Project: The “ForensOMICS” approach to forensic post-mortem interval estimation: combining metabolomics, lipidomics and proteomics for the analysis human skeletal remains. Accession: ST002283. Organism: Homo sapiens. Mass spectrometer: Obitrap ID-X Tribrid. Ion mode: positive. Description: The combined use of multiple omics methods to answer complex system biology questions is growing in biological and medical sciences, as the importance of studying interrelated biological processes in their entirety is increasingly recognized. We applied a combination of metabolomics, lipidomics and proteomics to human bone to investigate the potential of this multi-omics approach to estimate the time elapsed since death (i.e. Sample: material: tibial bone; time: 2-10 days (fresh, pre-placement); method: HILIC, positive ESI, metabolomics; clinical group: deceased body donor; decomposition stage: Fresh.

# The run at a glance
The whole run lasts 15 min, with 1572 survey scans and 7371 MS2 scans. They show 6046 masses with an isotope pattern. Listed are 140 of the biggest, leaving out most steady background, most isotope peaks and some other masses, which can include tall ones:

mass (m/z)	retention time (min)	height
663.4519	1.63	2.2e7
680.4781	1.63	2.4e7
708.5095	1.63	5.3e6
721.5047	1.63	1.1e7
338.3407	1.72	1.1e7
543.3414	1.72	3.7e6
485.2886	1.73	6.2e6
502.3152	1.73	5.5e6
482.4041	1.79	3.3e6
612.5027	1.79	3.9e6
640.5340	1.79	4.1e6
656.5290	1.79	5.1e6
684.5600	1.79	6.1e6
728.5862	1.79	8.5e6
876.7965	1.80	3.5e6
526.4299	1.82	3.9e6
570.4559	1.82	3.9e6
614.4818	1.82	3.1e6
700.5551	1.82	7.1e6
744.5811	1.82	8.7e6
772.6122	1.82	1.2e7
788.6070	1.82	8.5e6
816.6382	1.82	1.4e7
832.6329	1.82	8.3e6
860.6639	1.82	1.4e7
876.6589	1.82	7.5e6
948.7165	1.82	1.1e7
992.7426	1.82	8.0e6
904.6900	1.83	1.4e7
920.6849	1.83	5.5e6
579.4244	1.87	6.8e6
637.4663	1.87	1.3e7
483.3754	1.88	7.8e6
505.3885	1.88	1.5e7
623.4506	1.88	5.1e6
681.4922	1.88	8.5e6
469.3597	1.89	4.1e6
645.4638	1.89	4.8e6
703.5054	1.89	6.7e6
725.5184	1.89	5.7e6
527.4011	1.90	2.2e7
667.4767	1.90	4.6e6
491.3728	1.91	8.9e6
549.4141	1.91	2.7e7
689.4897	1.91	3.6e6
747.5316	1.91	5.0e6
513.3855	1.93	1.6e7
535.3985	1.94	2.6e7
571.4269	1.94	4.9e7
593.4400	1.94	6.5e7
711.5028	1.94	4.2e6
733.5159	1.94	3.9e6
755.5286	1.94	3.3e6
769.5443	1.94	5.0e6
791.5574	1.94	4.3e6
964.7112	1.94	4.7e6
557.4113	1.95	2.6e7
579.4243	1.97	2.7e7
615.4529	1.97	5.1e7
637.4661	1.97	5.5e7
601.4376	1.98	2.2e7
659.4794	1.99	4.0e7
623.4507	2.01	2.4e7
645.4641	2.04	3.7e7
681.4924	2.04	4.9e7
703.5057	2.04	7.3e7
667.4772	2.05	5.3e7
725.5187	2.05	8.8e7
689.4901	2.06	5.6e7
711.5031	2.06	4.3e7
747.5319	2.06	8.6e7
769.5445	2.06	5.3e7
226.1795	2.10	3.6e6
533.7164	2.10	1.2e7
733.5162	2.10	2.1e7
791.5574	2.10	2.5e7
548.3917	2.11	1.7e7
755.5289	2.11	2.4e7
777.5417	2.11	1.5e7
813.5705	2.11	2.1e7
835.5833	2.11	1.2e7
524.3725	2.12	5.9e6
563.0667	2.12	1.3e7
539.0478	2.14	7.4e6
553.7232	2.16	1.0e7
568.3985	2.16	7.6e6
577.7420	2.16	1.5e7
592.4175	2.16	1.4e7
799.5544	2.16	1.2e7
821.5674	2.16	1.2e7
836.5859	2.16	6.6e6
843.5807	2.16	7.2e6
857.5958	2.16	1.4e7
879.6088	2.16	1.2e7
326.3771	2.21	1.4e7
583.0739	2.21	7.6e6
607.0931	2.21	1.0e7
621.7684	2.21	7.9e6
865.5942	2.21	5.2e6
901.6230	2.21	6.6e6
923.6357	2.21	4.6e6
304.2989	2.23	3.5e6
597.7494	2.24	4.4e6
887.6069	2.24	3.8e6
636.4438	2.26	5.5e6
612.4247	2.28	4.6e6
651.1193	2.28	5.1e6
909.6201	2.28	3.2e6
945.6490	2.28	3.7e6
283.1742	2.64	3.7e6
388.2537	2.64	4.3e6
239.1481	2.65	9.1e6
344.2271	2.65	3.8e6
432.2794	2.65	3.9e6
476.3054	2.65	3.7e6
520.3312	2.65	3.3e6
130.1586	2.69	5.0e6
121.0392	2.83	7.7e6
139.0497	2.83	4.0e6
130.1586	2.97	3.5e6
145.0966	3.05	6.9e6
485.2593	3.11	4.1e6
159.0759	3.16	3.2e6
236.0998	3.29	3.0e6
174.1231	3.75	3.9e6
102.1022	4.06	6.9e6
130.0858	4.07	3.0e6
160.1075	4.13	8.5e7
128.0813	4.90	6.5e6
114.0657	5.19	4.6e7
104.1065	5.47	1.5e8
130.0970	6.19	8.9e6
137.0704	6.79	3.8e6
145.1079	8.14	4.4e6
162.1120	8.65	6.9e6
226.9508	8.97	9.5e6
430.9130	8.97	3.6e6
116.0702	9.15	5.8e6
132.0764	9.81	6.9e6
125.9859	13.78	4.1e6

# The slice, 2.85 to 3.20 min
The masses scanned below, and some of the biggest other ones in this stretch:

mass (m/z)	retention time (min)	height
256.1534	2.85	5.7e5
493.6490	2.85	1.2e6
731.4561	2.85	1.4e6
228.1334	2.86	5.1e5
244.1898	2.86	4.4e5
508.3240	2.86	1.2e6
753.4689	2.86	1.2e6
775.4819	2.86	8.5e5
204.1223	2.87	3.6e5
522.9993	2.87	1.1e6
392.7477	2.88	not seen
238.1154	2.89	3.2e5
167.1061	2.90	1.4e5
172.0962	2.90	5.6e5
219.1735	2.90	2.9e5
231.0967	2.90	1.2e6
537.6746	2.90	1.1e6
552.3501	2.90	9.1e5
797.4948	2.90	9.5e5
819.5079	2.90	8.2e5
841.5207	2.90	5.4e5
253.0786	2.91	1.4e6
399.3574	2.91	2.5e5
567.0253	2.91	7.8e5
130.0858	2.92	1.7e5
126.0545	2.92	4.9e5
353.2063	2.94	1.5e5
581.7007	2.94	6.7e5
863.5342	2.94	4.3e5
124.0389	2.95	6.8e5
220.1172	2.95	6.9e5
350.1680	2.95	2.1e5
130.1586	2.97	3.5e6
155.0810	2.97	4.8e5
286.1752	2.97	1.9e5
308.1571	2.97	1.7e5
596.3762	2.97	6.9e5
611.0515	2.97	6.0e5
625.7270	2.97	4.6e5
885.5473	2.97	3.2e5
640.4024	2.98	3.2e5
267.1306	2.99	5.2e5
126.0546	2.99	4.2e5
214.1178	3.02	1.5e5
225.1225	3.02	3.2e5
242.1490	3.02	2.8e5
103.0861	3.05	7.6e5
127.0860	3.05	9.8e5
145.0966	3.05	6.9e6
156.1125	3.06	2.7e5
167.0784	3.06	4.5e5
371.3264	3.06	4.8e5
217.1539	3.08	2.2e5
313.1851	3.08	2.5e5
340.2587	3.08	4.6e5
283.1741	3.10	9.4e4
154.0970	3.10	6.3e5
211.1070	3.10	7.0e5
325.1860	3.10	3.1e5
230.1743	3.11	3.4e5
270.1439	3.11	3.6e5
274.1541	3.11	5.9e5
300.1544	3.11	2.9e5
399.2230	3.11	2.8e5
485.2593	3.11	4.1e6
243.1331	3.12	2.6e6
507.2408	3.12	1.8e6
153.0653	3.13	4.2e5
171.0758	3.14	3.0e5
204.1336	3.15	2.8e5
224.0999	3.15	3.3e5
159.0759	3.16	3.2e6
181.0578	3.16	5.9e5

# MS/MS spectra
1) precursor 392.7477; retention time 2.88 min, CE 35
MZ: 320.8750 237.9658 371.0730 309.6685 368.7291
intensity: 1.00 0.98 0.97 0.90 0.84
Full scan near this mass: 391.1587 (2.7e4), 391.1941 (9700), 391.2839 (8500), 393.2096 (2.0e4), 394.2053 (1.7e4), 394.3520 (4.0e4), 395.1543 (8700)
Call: Likely inorganic or metal-containing ion. Estimated probability 0.65.

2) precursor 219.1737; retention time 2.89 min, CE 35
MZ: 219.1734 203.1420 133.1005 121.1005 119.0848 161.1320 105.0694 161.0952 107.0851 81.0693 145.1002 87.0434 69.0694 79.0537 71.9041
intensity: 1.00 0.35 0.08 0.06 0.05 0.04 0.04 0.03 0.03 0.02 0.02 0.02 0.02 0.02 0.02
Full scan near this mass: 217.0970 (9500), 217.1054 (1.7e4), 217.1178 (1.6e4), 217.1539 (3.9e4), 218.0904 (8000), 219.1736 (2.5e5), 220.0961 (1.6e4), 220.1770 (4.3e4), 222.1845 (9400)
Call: Ion formula C15H23O+; adduct and structure open. Estimated probability 1.00. Class: Benzene and substituted derivatives.
Peaks:
- 219.1734 C15H23O+ (precursor)
- 203.1420 C14H19O+ (CH4 lost)
- 161.1320 C12H17+ (C3H6O lost)
- 161.0952 C11H13O+ (C4H10 lost)
- 145.1002 C11H13+ (C4H10O lost)
- 133.1005 C10H13+ (C5H10O lost)
- 121.1005 C9H13+ (C6H10O lost)
- 119.0848 C9H11+ (C6H12O lost)
- 107.0851 C8H11+ (C7H12O lost)
- 105.0694 C8H9+ (C7H14O lost)
- 81.0693 C6H9+ (C9H14O lost)
- 79.0537 C6H7+ (C9H16O lost)
- 69.0694 C5H9+ (C10H14O lost)

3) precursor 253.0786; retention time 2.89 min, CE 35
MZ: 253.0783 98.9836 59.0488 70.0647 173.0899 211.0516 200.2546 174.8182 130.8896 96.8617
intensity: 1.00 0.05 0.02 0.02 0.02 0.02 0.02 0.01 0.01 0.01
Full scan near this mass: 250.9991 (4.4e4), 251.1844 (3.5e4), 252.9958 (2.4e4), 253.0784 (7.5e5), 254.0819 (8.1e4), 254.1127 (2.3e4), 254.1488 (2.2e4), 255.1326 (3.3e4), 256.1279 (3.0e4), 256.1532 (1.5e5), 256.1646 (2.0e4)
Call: Ion formula C9H14N2NaO5+; adduct and structure open. Another ion of the same compound would help confirm this.

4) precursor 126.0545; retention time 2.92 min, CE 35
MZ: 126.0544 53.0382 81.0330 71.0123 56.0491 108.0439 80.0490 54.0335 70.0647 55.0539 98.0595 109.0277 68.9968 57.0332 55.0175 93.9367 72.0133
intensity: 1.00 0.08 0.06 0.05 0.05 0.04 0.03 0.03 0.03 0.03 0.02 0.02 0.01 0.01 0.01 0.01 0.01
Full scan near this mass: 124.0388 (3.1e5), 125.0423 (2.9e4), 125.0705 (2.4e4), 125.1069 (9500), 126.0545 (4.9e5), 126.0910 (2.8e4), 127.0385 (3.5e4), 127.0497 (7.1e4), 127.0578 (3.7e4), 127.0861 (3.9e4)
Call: Ion formula C6H8NO2+; adduct and structure open. Estimated probability 1.00.
Peaks:
- 126.0544 C6H8NO2+ (precursor)
- 109.0277 C6H5O2+ (NH3 lost)
- 108.0439 C6H6NO+ (H2O lost)
- 98.0595 C5H8NO+ (CO lost)
- 81.0330 C5H5O+ (CH3NO lost)
- 80.0490 C5H6N+ (CH2O2 lost)
- 71.0123 C3H3O2+ (C3H5N lost)
- 70.0647 C4H8N+ (C2O2 lost)
- 68.9968 C3HO2+ (C3H7N lost)
- 57.0332 C3H5O+ (C3H3NO lost)
- 56.0491 C3H6N+ (C3H2O2 lost)
- 55.0539 C4H7+ (C2HNO2 lost)
- 55.0175 C3H3O+ (C3H5NO lost)
- 54.0335 C3H4N+ (C3H4O2 lost)
- 53.0382 C4H5+ (C2H3NO2 lost)

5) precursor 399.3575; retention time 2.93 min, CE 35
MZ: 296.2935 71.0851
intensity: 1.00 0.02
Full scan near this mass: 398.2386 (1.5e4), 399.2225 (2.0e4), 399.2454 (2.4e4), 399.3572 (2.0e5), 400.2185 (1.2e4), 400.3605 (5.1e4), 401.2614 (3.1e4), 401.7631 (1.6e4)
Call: Likely pendecamaine, CCCCCCCCCCCCCCCC(=O)NCCC[N+](C)(C)CC(=O)[O-] or a close isomer (C23H46N2O3, [M+H]+). Estimated probability 0.81. Class: Carboxylic acids and derivatives.
Peaks:
- 296.2935 C19H38NO+ (C4H9NO2 lost)

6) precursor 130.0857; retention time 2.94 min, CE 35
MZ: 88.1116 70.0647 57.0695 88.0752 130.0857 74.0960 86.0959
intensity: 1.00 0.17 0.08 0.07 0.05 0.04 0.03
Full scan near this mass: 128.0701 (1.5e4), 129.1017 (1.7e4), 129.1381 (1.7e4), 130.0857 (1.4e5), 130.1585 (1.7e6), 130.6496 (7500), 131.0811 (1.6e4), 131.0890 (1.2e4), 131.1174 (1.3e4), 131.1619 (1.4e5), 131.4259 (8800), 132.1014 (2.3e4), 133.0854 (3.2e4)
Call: Ion C6H12NO2+, likely [M+H]+ of C6H11NO2; structure open. The spectrum may be mixed.

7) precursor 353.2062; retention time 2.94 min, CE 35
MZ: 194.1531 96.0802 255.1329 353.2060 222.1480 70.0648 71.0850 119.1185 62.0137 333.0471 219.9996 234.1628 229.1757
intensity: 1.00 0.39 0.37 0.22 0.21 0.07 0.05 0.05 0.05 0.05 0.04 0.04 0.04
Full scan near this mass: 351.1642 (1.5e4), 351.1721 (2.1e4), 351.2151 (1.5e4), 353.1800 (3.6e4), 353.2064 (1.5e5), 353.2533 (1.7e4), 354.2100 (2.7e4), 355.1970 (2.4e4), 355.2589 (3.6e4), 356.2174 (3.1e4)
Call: Ranked ion formulas (unconfirmed): C18H29N2O5+, score 0.89. Assuming C18H29N2O5+: fragment formulas: 255.1329 C12H19N2O4+, 222.1480 C13H20NO2+, 194.1531 C12H20NO+, 96.0802 C6H10N+, 71.0850 C5H11+, 70.0648 C4H8N+.

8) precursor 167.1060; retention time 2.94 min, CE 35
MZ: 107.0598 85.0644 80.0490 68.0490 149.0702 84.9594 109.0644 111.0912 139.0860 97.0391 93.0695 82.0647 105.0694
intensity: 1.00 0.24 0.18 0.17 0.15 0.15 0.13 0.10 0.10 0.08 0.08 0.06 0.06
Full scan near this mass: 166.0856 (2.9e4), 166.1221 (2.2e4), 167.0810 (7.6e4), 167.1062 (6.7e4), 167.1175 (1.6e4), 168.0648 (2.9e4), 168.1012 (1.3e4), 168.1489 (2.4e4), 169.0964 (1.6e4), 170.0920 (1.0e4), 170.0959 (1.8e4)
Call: Tentative composition C10H15O2+. Much of the strong signal is not assigned to this ion. The spectrum may be mixed.

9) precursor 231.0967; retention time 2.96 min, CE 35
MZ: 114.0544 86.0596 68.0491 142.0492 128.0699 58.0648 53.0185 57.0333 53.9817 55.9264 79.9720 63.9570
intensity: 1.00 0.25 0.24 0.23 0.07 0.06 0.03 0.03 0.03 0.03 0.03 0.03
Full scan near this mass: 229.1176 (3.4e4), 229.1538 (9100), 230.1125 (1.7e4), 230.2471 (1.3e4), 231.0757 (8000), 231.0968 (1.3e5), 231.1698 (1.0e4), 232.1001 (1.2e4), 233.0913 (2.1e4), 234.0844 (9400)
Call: Ion C9H15N2O5+, likely [M+H]+ of C9H14N2O5; structure open. Estimated probability 0.97. Class: Carboxylic acids and derivatives.
Ranked candidates for C9H14N2O5 [M+H]+:
- COC(=O)CNC(=O)C1CC(O)CN1C=O (in silico) (15%)
- CC(NC(=O)C1CC(O)CN1C=O)C(=O)O (in silico) (3%)
- other (82%)
Peaks:
- 142.0492 C6H8NO3+ (C3H7NO2 lost)
- 128.0699 C6H10NO2+ (C3H5NO3 lost)
- 114.0544 C5H8NO2+ (C4H7NO3 lost)
- 86.0596 C4H8NO+ (C5H7NO4 lost)
- 68.0491 C4H6N+ (C5H9NO5 lost)
- 58.0648 C3H8N+ (C6H7NO5 lost)

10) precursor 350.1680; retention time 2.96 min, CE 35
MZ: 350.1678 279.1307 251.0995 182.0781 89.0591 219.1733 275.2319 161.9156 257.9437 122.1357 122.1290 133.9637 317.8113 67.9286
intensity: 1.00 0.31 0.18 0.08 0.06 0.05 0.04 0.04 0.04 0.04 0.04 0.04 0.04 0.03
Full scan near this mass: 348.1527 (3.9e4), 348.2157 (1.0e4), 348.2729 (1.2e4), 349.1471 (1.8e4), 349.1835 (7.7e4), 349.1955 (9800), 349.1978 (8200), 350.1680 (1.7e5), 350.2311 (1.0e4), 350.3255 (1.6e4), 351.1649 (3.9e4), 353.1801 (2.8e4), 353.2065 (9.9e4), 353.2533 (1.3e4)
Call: Ion C15H25N3NaO5+, likely [M+Na]+ of C15H25N3O5; structure open. Another ion of the same compound would help confirm this. Estimated probability 0.88.
Peaks:
- 350.1678 C15H25N3NaO5+ (precursor)
- 279.1307 C12H20N2NaO4+ (C3H5NO lost)
- 251.0995 C10H16N2NaO4+ (C5H9NO lost)
- 182.0781 C7H13NNaO3+ (C8H12N2O2 lost)
- 89.0591 C4H9O2+

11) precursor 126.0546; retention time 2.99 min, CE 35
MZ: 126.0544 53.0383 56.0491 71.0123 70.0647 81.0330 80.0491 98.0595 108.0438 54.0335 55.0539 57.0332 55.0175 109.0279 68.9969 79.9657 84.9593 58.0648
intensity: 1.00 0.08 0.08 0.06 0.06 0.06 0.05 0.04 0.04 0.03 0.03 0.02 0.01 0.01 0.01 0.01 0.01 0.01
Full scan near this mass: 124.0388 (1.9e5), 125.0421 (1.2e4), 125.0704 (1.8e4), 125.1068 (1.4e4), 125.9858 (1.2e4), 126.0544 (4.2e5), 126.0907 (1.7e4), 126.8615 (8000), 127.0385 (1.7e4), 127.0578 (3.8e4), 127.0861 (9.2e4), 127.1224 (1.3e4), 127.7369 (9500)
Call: Ion formula C6H8NO2+; adduct and structure open. Estimated probability 1.00.
Peaks:
- 126.0544 C6H8NO2+ (precursor)
- 109.0279 C6H5O2+ (NH3 lost)
- 108.0438 C6H6NO+ (H2O lost)
- 98.0595 C5H8NO+ (CO lost)
- 81.0330 C5H5O+ (CH3NO lost)
- 80.0491 C5H6N+ (CH2O2 lost)
- 71.0123 C3H3O2+ (C3H5N lost)
- 70.0647 C4H8N+ (C2O2 lost)
- 68.9969 C3HO2+ (C3H7N lost)
- 57.0332 C3H5O+ (C3H3NO lost)
- 56.0491 C3H6N+ (C3H2O2 lost)
- 55.0539 C4H7+ (C2HNO2 lost)
- 55.0175 C3H3O+ (C3H5NO lost)
- 54.0335 C3H4N+ (C3H4O2 lost)
- 53.0383 C4H5+ (C2H3NO2 lost)

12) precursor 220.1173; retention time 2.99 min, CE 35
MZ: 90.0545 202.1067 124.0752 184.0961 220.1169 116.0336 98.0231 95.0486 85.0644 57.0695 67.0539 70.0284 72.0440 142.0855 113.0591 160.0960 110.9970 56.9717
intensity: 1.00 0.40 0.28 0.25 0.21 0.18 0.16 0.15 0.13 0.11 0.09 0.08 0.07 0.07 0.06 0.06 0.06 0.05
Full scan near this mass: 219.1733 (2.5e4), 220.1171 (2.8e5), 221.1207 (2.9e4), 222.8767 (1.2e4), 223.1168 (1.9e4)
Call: Neutral formula C9H17NO5 ([M+H]+); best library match pantothenic acid, SMILES CC(C)(CO)C(O)C(=O)NCCC(=O)O. Belongs to Organic oxygen compounds > Organooxygen compounds.
Peaks:
- 220.1169 C9H18NO5+ (precursor)
- 202.1067 C9H16NO4+ (H2O lost)
- 184.0961 C9H14NO3+ (2 H2O lost)
- 160.0960 C7H14NO3+ from *CNC(=O)C(O)C(C)(C)CO
- 142.0855 C7H12NO2+ (C2H6O3 lost)
- 124.0752 C7H10NO+
- 116.0336 C4H6NO3+ from *C(=O)NCCC(=O)O
- 113.0591 C6H9O2+ (C3H9NO3 lost)
- 98.0231 C4H4NO2+
- 95.0486 C6H7O+
- 90.0545 C3H8NO2+ (C6H10O3 lost)
- 85.0644 C5H9O+ (C4H9NO4 lost)
- 72.0440 C3H6NO+ (C6H12O4 lost)
- 70.0284 C3H4NO+ (C6H14O4 lost)
- 67.0539 C5H7+ (C4H11NO5 lost)
- 57.0695 C4H9+ (C5H9NO5 lost)

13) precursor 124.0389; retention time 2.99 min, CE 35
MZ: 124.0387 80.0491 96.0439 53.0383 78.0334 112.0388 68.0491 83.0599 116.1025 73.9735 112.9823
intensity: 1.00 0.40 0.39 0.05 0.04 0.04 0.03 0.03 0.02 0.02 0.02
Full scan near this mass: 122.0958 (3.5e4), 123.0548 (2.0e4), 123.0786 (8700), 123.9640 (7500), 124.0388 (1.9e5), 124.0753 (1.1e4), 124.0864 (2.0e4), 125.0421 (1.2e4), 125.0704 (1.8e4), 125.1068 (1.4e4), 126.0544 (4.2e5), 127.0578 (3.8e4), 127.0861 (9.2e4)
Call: [M+H]+ of nicotinic acid (C6H5NO2); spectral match. O=C(O)c1cccnc1 Alternative with the same formula: Isonicotinic acid (O=C(O)c1ccncc1). Compound class: Organoheterocyclic compounds / Pyridines and derivatives.
Peaks:
- 124.0387 C6H6NO2+ (precursor)
- 96.0439 C5H6NO+ (CO lost)
- 80.0491 C5H6N+ (CO2 lost)
- 78.0334 C5H4N+ (CH2O2 lost)
- 68.0491 C4H6N+ (C2O2 lost)
- 53.0383 C4H5+ (C2HNO2 lost)

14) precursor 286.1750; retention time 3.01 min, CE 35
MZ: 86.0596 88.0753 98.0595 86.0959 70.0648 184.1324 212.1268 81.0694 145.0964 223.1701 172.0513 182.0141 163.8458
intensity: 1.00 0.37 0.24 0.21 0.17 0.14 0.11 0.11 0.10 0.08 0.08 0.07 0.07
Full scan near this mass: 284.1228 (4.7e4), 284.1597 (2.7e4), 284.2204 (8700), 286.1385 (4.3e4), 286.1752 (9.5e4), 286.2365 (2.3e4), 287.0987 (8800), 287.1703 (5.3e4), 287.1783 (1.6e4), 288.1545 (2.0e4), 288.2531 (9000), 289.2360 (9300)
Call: Ion C13H24N3O4+, likely [M+H]+ of C13H23N3O4; structure open. Estimated probability 0.75.
Peaks:
- 212.1268 C11H18NO3+ (C2H6N2O lost)
- 184.1324 C10H18NO2+ (C3H6N2O2 lost)
- 145.0964 C6H13N2O2+ (C7H11NO2 lost)
- 98.0595 C5H8NO+ (C8H16N2O3 lost)
- 88.0753 C4H10NO+ (C9H14N2O3 lost)
- 86.0959 C5H12N+
- 86.0596 C4H8NO+
- 81.0694 C6H9+
- 70.0648 C4H8N+

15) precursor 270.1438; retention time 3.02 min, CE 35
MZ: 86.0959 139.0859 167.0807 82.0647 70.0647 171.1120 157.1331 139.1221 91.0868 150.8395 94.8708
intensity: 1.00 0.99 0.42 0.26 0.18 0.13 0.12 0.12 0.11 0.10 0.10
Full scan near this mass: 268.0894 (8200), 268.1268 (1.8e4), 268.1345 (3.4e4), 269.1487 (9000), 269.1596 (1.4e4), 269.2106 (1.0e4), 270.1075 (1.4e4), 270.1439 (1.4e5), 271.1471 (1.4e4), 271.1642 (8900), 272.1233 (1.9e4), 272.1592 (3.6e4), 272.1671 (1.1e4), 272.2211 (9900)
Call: Tentative composition C12H20N3O4+. Estimated probability 0.83. Class: Carboxylic acids and derivatives.
Peaks:
- 171.1120 C8H15N2O2+ (C4H5NO2 lost)
- 167.0807 C8H11N2O2+ (C4H9NO2 lost)
- 157.1331 C8H17N2O+ (C4H3NO3 lost)
- 139.1221 C8H15N2+ (C4H5NO4 lost)
- 139.0859 C7H11N2O+ (C5H9NO3 lost)
- 91.0868 C3H11N2O+ (C9H9NO3 lost)
- 86.0959 C5H12N+ (C7H8N2O4 lost)
- 82.0647 C5H8N+ (C7H12N2O4 lost)
- 70.0647 C4H8N+

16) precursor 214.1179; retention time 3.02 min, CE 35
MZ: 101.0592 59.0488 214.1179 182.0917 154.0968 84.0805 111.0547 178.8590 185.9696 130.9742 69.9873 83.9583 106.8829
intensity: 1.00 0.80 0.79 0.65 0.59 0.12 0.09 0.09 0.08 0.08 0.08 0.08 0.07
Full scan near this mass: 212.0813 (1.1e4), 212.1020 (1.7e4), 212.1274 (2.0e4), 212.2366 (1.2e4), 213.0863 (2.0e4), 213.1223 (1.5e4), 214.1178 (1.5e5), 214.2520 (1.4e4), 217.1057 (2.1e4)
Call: Ion C9H16N3O3+, likely [M+H]+ of C9H15N3O3; structure open. Estimated probability 0.95.
Peaks:
- 214.1179 C9H16N3O3+ (precursor)
- 182.0917 C8H12N3O2+ (CH4O lost)
- 154.0968 C7H12N3O+ (C2H4O2 lost)
- 111.0547 C5H7N2O+ (C4H9NO2 lost)
- 101.0592 C5H9O2+ (C4H7N3O lost)
- 84.0805 C5H10N+ (C4H6N2O3 lost)
- 59.0488 C3H7O+ (C6H9N3O2 lost)

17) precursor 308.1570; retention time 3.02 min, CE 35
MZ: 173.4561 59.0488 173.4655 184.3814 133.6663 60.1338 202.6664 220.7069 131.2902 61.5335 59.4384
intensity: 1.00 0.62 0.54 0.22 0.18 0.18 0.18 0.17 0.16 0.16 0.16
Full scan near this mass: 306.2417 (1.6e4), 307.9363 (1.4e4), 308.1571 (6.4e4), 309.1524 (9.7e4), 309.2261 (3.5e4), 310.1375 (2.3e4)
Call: Elutes with scan 14, and together they fit one molecule, C13H23N3O4, as [M+H]+ there and [M+Na]+ here. That would make the ion C13H23N3NaO4+.

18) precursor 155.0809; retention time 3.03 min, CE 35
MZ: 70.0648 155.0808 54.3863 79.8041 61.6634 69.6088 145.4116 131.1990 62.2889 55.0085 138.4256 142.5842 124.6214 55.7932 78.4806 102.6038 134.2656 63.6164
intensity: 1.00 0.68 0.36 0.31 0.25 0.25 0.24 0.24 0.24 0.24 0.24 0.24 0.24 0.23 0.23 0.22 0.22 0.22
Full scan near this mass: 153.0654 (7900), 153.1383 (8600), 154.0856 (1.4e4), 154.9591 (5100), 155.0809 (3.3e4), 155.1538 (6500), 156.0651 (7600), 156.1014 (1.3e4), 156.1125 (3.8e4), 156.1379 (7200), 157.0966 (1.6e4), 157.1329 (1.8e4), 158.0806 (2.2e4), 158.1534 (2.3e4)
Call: Ion formula C7H11N2O2+; adduct and structure open. This scan alone may not settle the call. Much of the strong signal is not assigned to this ion.

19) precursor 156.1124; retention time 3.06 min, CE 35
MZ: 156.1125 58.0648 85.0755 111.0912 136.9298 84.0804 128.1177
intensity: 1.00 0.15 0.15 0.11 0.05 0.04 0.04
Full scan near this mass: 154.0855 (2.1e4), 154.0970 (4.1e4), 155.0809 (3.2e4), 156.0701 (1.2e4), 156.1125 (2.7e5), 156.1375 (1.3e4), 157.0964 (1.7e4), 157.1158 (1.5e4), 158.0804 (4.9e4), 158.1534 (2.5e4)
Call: Ion formula C7H14N3O+; adduct and structure open. Estimated probability 0.99.
Peaks:
- 156.1125 C7H14N3O+ (precursor)
- 128.1177 C6H14N3+ (CO lost)
- 111.0912 C6H11N2+ (CH3NO lost)
- 85.0755 C4H9N2+ (C3H5NO lost)
- 84.0804 C5H10N+ (C2H4N2O lost)
- 58.0648 C3H8N+ (C4H6N2O lost)

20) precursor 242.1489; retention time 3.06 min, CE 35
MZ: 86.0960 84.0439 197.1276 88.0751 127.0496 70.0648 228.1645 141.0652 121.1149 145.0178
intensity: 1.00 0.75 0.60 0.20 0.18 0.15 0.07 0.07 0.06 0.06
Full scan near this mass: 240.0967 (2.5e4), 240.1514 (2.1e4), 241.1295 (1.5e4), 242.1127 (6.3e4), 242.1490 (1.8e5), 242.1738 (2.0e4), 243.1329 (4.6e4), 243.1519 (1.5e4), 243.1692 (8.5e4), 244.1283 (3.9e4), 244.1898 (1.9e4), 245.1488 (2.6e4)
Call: Ion formula C11H20N3O3+; adduct and structure open. Estimated probability 0.99. Class: Carboxylic acids and derivatives.
Peaks:
- 197.1276 C10H17N2O2+ (CH3NO lost)
- 141.0652 C6H9N2O2+ (C5H11NO lost)
- 127.0496 C5H7N2O2+ (C6H13NO lost)
- 88.0751 C4H10NO+ (C7H10N2O2 lost)
- 86.0960 C5H12N+ (C6H8N2O3 lost)
- 84.0439 C4H6NO+ (C7H14N2O2 lost)
- 70.0648 C4H8N+ (C7H12N2O3 lost)

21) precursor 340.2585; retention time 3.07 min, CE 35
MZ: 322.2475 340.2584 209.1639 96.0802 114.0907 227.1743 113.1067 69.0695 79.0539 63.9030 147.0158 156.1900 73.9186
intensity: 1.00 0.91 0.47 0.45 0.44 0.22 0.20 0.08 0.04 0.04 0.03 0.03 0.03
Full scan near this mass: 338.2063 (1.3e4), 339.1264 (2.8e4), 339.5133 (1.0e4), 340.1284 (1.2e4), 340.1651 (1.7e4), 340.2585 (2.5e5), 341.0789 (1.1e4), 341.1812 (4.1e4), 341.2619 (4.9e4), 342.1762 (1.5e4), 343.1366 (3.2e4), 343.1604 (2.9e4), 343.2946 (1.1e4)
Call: Likely O=C1CCCCCNC(=O)CCCCCNC(=O)CCCCCN1 (C18H33N3O3, [M+H]+). Estimated probability 0.75. Class: Lactams.
Ranked candidates for C18H33N3O3 [M+H]+:
- O=C1CCCCCNC(=O)CCCCCNC(=O)CCCCCN1 (75%)
- other (25%)
Peaks:
- 340.2584 C18H34N3O3+ (precursor)
- 322.2475 C18H32N3O2+ (H2O lost)
- 227.1743 C12H23N2O2+ (C6H11NO lost)
- 209.1639 C12H21N2O+ (C6H13NO2 lost)
- 114.0907 C6H12NO+
- 113.1067 C6H13N2+
- 96.0802 C6H10N+
- 69.0695 C5H9+

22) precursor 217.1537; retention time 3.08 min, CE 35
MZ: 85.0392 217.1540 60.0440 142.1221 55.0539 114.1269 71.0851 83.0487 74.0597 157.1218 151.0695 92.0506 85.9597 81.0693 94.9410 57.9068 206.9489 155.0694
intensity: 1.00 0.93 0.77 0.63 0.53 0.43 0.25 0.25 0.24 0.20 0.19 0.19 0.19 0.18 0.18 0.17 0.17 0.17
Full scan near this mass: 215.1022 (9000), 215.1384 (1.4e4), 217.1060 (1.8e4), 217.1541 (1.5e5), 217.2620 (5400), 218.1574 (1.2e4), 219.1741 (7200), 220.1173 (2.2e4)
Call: Tentative composition C10H21N2O3+. Estimated probability 0.73.
Peaks:
- 217.1540 C10H21N2O3+ (precursor)
- 157.1218 C9H17O2+ (CH4N2O lost)
- 142.1221 C8H16NO+ (C2H5NO2 lost)
- 114.1269 C7H16N+ (C3H5NO3 lost)
- 85.0392 C3H5N2O+ (C7H16O2 lost)
- 83.0487 C5H7O+ (C5H14N2O2 lost)
- 81.0693 C6H9+ (C4H12N2O3 lost)
- 74.0597 C3H8NO+ (C7H13NO2 lost)
- 71.0851 C5H11+ (C5H10N2O3 lost)
- 60.0440 C2H6NO+ (C8H15NO2 lost)
- 55.0539 C4H7+ (C6H14N2O3 lost)

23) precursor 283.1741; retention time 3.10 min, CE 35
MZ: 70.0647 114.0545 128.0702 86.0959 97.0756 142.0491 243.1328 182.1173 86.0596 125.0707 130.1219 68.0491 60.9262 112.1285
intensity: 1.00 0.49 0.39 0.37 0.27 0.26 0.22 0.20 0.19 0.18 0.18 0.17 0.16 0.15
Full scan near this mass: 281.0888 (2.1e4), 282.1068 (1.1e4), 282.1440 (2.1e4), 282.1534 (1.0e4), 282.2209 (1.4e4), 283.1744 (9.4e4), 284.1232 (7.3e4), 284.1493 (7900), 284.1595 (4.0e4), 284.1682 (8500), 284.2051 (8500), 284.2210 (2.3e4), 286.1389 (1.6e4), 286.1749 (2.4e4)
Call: No confident match or formula.

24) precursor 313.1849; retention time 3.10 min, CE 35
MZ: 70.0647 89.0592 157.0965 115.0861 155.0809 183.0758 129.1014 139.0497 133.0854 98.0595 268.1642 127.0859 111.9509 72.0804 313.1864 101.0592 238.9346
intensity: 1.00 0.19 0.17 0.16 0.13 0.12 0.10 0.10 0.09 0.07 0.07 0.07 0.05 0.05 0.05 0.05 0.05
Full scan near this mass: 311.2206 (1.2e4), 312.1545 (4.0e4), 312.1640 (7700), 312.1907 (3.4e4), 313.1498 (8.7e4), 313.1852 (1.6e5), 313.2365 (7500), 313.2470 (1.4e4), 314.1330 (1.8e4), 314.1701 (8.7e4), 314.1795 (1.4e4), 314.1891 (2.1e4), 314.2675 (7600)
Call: Tentative composition C14H25N4O4+. Estimated probability 0.63.
Peaks:
- 313.1864 C14H25N4O4+ (precursor)
- 268.1642 C13H22N3O3+ (CH3NO lost)
- 183.0758 C8H11N2O3+ (C6H14N2O lost)
- 157.0965 C7H13N2O2+ (C7H12N2O2 lost)
- 155.0809 C7H11N2O2+ (C7H14N2O2 lost)
- 139.0497 C6H7N2O2+ (C8H18N2O2 lost)
- 129.1014 C6H13N2O+ (C8H12N2O3 lost)
- 127.0859 C6H11N2O+ (C8H14N2O3 lost)
- 115.0861 C5H11N2O+ (C9H14N2O3 lost)
- 101.0592 C5H9O2+
- 98.0595 C5H8NO+
- 72.0804 C4H10N+
- 70.0647 C4H8N+

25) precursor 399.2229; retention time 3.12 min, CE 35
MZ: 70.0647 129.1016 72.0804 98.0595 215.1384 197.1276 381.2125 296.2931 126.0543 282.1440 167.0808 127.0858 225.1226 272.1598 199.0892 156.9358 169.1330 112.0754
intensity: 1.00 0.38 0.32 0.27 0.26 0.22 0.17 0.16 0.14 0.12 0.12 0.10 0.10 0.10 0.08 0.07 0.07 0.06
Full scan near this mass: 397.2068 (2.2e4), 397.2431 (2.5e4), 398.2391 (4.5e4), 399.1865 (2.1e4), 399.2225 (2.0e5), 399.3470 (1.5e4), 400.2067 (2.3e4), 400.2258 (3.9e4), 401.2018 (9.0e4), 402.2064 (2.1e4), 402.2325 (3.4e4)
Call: Ion C18H31N4O6+, likely [M+H]+ of C18H30N4O6; structure open. Estimated probability 0.85.
Peaks:
- 381.2125 C18H29N4O5+ (H2O lost)
- 282.1440 C13H20N3O4+ (C5H11NO2 lost)
- 272.1598 C12H22N3O4+ (C6H9NO2 lost)
- 225.1226 C11H17N2O3+ (C7H14N2O3 lost)
- 215.1384 C10H19N2O3+ (C8H12N2O3 lost)
- 197.1276 C10H17N2O2+
- 169.1330 C9H17N2O+
- 167.0808 C8H11N2O2+
- 129.1016 C6H13N2O+
- 127.0858 C6H11N2O+
- 126.0543 C6H8NO2+
- 112.0754 C6H10NO+
- 98.0595 C5H8NO+
- 72.0804 C4H10N+
- 70.0647 C4H8N+

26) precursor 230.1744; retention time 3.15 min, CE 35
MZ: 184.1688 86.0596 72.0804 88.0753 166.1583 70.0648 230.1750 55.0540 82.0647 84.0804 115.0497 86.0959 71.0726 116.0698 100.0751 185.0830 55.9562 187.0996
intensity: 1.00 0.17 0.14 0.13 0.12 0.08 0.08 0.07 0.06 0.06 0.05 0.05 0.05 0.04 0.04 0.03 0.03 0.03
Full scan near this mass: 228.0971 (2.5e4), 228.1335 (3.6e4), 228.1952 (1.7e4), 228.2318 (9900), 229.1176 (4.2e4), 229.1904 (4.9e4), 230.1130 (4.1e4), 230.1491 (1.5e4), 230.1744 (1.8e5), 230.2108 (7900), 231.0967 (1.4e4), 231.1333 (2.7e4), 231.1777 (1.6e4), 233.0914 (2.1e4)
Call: Ion C12H24NO3+, likely [M+H]+ of C12H23NO3; structure open. Estimated probability 0.96. Class: Carboxylic acids and derivatives.
Peaks:
- 230.1750 C12H24NO3+ (precursor)
- 184.1688 C11H22NO+ (CH2O2 lost)
- 166.1583 C11H20N+ (CH2O2 + H2O lost)
- 116.0698 C5H10NO2+ (C7H14O lost)
- 88.0753 C4H10NO+ (C8H14O2 lost)
- 86.0959 C5H12N+ (C7H12O3 lost)
- 86.0596 C4H8NO+ (C8H16O2 lost)
- 84.0804 C5H10N+ (C7H14O3 lost)
- 82.0647 C5H8N+ (C7H16O3 lost)
- 72.0804 C4H10N+ (C8H14O3 lost)
- 70.0648 C4H8N+ (C8H16O3 lost)
- 55.0540 C4H7+ (C8H17NO3 lost)

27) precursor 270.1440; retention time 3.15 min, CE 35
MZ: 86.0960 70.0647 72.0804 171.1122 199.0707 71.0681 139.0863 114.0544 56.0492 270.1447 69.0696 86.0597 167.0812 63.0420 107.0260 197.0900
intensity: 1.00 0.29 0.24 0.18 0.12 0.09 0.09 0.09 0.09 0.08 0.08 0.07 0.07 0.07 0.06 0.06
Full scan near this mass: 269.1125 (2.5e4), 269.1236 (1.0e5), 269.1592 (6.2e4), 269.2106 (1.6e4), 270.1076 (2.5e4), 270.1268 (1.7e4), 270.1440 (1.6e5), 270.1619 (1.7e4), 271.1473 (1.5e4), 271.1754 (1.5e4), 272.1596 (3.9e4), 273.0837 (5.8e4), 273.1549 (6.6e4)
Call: Tentative composition C12H20N3O4+. Estimated probability 0.61.
Peaks:
- 270.1447 C12H20N3O4+ (precursor)
- 199.0707 C8H11N2O4+ (C4H9N lost)
- 171.1122 C8H15N2O2+ (C4H5NO2 lost)
- 167.0812 C8H11N2O2+ (C4H9NO2 lost)
- 139.0863 C7H11N2O+ (C5H9NO3 lost)
- 114.0544 C5H8NO2+ (C7H12N2O2 lost)
- 86.0960 C5H12N+ (C7H8N2O4 lost)
- 86.0597 C4H8NO+ (C8H12N2O3 lost)
- 72.0804 C4H10N+ (C8H10N2O4 lost)
- 70.0647 C4H8N+
- 69.0696 C5H9+
- 56.0492 C3H6N+

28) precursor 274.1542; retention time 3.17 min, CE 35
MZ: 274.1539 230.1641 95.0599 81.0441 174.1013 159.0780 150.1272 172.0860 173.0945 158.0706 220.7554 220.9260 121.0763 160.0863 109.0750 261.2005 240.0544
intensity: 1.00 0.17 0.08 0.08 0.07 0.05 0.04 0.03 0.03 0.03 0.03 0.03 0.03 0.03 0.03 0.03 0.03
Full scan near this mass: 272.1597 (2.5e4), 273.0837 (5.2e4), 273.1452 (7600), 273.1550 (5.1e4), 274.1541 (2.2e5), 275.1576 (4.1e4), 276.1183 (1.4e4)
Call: Ion formula C15H20N3O2+; adduct and structure open. Estimated probability 0.95.
Peaks:
- 274.1539 C15H20N3O2+ (precursor)
- 230.1641 C14H20N3+ (CO2 lost)
- 174.1013 C10H12N3+ (C5H8O2 lost)
- 173.0945 C12H13O+ (C3H7N3O lost)
- 172.0860 C10H10N3+ (C5H10O2 lost)
- 160.0863 C9H10N3+ (C6H10O2 lost)
- 159.0780 C9H9N3+•
- 158.0706 C9H8N3+ (C6H12O2 lost)
- 150.1272 C10H16N+ (C5H4N2O2 lost)
- 121.0763 C7H9N2+ (C8H11NO2 lost)
- 109.0750 C6H9N2+ (C9H11NO2 lost)
- 95.0599 C5H7N2+ (C10H13NO2 lost)
- 81.0441 C4H5N2+ (C11H15NO2 lost)

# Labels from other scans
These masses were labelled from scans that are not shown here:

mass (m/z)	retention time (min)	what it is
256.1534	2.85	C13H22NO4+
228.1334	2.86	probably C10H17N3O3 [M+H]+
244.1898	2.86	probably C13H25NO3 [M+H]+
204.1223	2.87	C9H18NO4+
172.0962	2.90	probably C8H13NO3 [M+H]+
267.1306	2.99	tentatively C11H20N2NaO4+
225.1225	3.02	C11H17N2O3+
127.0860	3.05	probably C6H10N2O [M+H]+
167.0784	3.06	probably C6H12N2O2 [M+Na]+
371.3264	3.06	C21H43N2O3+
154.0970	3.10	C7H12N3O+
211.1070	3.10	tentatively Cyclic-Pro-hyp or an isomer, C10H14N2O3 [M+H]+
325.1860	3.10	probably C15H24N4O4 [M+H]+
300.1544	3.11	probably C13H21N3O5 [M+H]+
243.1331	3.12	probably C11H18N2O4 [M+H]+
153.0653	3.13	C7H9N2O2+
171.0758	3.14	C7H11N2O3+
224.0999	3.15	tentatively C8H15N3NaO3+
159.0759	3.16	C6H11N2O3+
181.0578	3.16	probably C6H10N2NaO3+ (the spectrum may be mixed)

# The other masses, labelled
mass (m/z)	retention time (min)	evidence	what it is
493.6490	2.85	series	likely an ethoxylated polymer, one of a series with steps of C2H4O
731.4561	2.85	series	likely an ethoxylated polymer, one of a series with steps of C2H4O
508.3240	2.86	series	likely an ethoxylated polymer, one of a series with steps of C2H4O
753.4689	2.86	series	likely an ethoxylated polymer, one of a series with steps of C2H4O
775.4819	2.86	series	likely an ethoxylated polymer, one of a series with steps of C2H4O
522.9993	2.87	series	likely an ethoxylated polymer, one of a series with steps of C2H4O
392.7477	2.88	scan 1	probably an inorganic or metal-containing ion (not in the survey scan, so doubtful)
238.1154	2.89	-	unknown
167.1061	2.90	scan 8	tentatively C10H15O2+ (the spectrum may be mixed)
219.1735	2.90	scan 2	C15H23O+
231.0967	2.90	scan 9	probably C9H14N2O5 [M+H]+
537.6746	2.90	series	likely an ethoxylated polymer, one of a series with steps of C2H4O
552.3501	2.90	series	likely an ethoxylated polymer, one of a series with steps of C2H4O
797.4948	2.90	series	likely an ethoxylated polymer, one of a series with steps of C2H4O
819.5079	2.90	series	likely an ethoxylated polymer, one of a series with steps of C2H4O
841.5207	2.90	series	likely an ethoxylated polymer, one of a series with steps of C2H4O
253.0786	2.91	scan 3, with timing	probably [M+Na]+ of the molecule that gives 231.0967 (C9H14N2O5)
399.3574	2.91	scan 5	likely pendecamaine or an isomer, C23H46N2O3 [M+H]+, usually a lab contaminant
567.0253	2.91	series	likely an ethoxylated polymer, one of a series with steps of C2H4O
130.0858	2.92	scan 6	probably C6H11NO2 [M+H]+ (the spectrum may be mixed)
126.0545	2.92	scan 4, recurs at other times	C6H8NO2+ (perhaps background, or a peak's tail)
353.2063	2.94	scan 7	unknown
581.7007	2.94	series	likely an ethoxylated polymer, one of a series with steps of C2H4O
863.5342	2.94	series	likely an ethoxylated polymer, one of a series with steps of C2H4O
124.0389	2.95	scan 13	putatively nicotinic acid or an isomer, C6H5NO2 [M+H]+
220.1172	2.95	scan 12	putatively pantothenic acid, C9H17NO5 [M+H]+
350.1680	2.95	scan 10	probably C15H25N3O5 [M+Na]+
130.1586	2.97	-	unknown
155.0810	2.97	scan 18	probably C7H11N2O2+ (the spectrum may be mixed)
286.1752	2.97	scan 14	probably C13H23N3O4 [M+H]+
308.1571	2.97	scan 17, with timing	probably [M+Na]+ of the molecule that gives 286.1752 (C13H23N3O4)
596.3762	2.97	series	likely an ethoxylated polymer, one of a series with steps of C2H4O
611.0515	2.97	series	likely an ethoxylated polymer, one of a series with steps of C2H4O
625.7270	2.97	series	likely an ethoxylated polymer, one of a series with steps of C2H4O
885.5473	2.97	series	likely an ethoxylated polymer, one of a series with steps of C2H4O
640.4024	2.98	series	likely an ethoxylated polymer, one of a series with steps of C2H4O
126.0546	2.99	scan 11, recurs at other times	C6H8NO2+ (perhaps background, or a peak's tail)
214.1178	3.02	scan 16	probably C9H15N3O3 [M+H]+
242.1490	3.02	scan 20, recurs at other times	C11H20N3O3+ (perhaps background, or a peak's tail)
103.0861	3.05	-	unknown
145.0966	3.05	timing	probably [M+H]+ of the molecule that gives 167.0784 (C6H12N2O2)
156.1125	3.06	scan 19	C7H14N3O+
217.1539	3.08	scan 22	tentatively C10H21N2O3+
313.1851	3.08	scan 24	tentatively C14H25N4O4+
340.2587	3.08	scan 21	likely O=C1CCCCCNC(=O)CCCCCNC(=O)CCCCCN1, C18H33N3O3 [M+H]+, usually a lab contaminant
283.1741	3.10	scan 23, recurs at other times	unknown (perhaps background, or a peak's tail)
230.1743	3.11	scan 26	probably C12H23NO3 [M+H]+
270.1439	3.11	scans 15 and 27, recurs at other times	tentatively C12H20N3O4+ (perhaps background, or a peak's tail)
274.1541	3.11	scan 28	C15H20N3O2+
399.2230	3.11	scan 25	probably C18H30N4O6 [M+H]+
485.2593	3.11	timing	probably [2M+H]+ of the molecule that gives 243.1331 (C11H18N2O4)
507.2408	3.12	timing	probably [2M+Na]+ of the molecule that gives 243.1331 (C11H18N2O4)
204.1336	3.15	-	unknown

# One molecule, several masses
- At 2.90 min, 2 masses probably come from one molecule, C9H14N2O5: 231.0967 [M+H]+ and 253.0786 [M+Na]+.
- At 2.97 min, 2 masses probably come from one molecule, C13H23N3O4: 286.1752 [M+H]+ and 308.1571 [M+Na]+.
- At 3.06 min, 2 masses probably come from one molecule, C6H12N2O2: 167.0784 [M+Na]+ and 145.0966 [M+H]+.
- At 3.12 min, 3 masses probably come from one molecule, C11H18N2O4: 243.1331 [M+H]+, 485.2593 [2M+H]+ and 507.2408 [2M+Na]+.